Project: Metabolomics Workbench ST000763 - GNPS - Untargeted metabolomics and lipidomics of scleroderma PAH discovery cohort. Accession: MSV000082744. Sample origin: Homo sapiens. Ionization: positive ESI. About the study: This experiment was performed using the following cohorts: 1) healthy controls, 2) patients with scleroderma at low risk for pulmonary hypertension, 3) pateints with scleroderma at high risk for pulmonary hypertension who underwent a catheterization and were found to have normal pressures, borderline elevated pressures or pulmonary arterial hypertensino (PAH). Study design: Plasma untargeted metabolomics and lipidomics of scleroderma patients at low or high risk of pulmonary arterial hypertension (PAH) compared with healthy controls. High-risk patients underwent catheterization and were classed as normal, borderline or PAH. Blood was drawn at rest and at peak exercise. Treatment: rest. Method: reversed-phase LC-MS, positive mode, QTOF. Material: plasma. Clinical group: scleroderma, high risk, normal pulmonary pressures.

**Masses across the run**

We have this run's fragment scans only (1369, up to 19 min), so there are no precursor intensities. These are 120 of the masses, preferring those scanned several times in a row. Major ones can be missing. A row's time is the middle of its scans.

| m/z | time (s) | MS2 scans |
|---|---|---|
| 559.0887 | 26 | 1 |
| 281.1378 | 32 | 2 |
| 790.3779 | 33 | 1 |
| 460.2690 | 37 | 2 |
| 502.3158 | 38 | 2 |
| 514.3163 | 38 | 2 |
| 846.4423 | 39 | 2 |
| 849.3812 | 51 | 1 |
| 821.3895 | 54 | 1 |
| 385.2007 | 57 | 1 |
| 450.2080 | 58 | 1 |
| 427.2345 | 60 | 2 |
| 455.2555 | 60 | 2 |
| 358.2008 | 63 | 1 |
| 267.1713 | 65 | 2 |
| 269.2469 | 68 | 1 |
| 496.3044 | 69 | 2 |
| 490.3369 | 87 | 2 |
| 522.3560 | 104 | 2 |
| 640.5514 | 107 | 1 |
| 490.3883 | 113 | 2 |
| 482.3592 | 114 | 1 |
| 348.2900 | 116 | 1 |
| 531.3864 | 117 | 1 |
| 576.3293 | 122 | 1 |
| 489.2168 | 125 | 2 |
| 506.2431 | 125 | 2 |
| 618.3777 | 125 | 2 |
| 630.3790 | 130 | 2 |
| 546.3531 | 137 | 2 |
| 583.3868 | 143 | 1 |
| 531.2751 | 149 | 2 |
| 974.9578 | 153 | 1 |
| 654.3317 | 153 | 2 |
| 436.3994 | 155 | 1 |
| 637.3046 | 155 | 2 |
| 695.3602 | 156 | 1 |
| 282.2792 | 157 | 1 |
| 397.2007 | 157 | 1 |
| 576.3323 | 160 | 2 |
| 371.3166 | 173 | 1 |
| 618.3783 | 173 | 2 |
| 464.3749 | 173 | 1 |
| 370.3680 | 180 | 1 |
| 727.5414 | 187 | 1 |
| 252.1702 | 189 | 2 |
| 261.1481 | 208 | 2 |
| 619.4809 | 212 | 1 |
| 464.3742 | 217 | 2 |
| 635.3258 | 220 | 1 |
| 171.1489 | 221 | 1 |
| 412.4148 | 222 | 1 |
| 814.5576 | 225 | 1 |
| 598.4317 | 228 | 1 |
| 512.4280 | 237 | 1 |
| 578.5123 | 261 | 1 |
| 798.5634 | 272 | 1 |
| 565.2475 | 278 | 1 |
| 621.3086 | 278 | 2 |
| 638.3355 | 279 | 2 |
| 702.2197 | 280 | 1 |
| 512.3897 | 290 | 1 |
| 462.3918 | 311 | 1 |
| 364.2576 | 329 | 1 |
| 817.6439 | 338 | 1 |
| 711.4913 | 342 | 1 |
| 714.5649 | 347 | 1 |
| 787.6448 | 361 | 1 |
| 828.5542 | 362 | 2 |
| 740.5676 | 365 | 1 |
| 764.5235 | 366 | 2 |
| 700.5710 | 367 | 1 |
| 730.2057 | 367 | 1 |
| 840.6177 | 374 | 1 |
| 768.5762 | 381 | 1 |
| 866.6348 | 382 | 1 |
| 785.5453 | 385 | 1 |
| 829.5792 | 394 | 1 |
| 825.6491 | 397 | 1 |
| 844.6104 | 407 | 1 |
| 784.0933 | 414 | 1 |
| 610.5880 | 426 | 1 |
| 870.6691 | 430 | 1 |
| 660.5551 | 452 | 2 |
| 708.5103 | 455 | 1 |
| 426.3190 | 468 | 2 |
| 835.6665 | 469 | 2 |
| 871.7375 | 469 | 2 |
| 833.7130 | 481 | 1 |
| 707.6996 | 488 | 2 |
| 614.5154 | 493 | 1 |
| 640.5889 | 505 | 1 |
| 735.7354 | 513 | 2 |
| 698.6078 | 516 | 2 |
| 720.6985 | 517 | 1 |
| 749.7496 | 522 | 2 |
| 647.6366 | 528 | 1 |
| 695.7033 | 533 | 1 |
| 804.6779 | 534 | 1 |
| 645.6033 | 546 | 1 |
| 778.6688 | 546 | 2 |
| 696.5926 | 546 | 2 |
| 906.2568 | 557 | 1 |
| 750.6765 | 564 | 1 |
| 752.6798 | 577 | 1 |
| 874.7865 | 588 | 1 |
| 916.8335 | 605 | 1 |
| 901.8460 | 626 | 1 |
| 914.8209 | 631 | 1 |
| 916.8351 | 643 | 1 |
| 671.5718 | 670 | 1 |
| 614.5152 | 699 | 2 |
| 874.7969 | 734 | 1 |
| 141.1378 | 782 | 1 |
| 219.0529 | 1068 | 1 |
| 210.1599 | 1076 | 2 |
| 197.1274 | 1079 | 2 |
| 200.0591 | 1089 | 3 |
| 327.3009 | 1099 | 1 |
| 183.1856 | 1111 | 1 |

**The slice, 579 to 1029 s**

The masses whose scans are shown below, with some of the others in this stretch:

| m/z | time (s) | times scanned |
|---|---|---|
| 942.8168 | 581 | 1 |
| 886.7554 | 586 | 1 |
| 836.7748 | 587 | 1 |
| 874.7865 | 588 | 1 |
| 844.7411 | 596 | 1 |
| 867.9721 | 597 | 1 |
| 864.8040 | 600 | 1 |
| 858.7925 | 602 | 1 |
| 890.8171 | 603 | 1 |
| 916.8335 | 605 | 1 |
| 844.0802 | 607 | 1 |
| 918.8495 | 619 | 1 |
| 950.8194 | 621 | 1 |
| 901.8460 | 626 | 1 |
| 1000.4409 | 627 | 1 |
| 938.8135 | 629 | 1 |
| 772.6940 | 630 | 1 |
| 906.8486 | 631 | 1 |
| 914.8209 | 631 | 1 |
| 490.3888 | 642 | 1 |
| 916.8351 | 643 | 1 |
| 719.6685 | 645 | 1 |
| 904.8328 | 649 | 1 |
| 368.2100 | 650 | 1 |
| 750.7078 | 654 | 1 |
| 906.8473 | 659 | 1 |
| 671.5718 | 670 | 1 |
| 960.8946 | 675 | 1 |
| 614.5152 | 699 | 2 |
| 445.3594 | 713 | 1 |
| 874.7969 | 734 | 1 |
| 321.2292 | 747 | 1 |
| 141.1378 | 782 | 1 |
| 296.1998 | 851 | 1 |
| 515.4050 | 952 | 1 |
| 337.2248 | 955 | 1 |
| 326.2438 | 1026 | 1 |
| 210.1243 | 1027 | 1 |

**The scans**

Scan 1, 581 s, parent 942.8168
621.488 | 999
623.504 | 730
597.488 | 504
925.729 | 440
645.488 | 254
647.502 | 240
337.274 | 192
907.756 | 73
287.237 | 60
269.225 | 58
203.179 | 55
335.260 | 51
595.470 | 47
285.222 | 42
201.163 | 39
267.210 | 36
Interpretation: Composition C57H109NNaO7+; not identified further. This ion alone may not settle the call.

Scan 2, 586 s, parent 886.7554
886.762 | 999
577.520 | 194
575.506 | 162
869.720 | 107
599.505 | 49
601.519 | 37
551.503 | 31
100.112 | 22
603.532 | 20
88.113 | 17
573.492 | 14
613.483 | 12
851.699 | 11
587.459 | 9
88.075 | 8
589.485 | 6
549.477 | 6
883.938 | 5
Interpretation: Low-mass fragments fit 100.112 C6H14N+, 88.113 C5H14N+.

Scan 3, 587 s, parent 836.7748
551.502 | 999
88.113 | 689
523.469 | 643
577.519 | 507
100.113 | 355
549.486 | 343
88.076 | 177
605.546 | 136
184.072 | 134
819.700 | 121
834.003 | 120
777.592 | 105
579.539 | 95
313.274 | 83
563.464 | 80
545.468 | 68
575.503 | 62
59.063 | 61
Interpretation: Tentative composition C52H102NO6+. Likely class: Glycerolipids. A better scan would help confirm this.
Assigned peaks: 313.274: C19H37O3+ | 549.486: C35H65O4+ | 551.502: C35H67O4+ | 577.519: C37H69O4+

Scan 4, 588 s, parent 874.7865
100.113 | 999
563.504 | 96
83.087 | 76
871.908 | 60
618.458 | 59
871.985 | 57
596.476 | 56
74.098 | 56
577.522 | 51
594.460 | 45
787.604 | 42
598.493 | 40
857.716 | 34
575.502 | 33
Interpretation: Tentative composition C55H104NO6+. A better scan would help confirm this.
Assigned peaks: 563.504: C36H67O4+ | 577.522: C37H69O4+

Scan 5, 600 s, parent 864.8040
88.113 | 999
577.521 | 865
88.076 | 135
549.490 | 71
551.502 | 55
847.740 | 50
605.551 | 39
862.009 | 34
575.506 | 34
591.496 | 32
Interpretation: Composition C54H106NO6+; not identified further. Likely class: Glycerolipids.
Assigned peaks: 549.490: C35H65O4+ | 551.502: C35H67O4+ | 577.521: C37H69O4+

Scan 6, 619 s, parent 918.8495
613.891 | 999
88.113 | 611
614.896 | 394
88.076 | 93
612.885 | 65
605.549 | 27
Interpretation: Tentative composition C58H112NO6+.

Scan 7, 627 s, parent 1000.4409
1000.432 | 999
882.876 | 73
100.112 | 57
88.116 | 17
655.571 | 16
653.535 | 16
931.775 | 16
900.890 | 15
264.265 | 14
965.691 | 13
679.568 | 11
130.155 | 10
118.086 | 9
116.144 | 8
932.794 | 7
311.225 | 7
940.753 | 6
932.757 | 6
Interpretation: Low-mass fragments fit 118.086 C5H12NO2+, 116.144 C7H18N+, 100.112 C6H14N+.

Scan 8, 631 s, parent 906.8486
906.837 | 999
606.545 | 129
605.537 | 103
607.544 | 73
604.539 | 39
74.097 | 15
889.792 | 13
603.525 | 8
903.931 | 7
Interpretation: Tentative composition C57H112NO6+. A better scan would help confirm this.
Assigned peaks: 605.537: C38H71NO4+• | 606.545: C38H72NO4+

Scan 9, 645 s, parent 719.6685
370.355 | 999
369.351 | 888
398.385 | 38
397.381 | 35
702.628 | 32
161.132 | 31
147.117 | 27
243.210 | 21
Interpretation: Ranked ion formulas (unconfirmed): C45H87N2O4+ 0.12.

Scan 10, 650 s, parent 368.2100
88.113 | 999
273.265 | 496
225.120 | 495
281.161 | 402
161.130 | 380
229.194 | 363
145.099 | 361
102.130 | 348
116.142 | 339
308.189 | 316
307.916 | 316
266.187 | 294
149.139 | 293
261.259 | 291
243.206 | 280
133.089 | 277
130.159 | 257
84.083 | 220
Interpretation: Losses from the precursor: C2H4O2 to 308.189. Low-mass fragments fit 149.139 C5H17N4O+, 130.159 C8H20N+.

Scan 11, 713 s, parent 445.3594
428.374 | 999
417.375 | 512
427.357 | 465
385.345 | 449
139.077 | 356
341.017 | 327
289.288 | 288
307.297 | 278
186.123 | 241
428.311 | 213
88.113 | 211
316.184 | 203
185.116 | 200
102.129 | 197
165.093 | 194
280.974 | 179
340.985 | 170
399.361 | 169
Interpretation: Low-mass fragments fit 102.129 C6H16N+.

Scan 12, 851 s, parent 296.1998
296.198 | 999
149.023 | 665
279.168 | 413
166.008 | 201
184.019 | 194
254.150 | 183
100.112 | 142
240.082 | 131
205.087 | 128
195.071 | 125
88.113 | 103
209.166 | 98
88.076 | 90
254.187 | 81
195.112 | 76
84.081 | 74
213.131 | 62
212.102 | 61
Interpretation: Low-mass fragments fit 100.112 C6H14N+, 88.076 C4H10NO+, 84.081 C5H10N+.

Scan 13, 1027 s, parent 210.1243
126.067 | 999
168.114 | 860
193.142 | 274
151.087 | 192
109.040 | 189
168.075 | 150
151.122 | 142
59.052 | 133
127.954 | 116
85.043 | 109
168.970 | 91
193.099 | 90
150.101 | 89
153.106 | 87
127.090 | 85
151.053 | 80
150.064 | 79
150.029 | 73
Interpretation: Tentative composition C10H16N3O2+.

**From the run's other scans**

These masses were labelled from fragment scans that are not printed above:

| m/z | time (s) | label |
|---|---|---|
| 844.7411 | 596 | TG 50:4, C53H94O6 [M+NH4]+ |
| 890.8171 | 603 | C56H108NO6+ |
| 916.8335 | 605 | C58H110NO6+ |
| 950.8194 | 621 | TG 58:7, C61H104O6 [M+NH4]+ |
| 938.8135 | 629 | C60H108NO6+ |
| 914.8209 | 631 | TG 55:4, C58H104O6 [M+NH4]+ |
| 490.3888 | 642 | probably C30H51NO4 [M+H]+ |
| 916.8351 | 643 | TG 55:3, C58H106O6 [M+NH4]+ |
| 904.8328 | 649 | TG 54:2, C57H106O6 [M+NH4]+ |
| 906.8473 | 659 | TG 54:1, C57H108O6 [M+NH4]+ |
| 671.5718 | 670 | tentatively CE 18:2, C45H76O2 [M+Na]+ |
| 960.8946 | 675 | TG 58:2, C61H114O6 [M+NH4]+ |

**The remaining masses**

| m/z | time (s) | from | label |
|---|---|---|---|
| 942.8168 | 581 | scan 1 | probably C57H109NNaO7+ |
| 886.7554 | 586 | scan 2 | unassigned |
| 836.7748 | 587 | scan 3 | tentatively C52H102NO6+ |
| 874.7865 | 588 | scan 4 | tentatively C55H104NO6+ |
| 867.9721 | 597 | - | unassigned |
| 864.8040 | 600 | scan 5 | C54H106NO6+ |
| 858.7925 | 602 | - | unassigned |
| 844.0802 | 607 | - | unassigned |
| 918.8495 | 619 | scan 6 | tentatively C58H112NO6+ |
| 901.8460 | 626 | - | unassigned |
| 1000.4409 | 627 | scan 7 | unassigned |
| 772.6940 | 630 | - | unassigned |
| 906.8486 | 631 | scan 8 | tentatively C57H112NO6+ |
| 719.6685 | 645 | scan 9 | unassigned |
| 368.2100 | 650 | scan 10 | unassigned |
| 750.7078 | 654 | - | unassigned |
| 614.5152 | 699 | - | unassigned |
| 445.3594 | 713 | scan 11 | unassigned |
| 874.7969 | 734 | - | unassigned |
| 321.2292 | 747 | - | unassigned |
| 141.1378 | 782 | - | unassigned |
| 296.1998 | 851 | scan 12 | unassigned |
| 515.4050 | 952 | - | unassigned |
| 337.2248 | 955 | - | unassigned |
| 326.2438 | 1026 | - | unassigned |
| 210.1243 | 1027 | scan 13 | tentatively C10H16N3O2+ |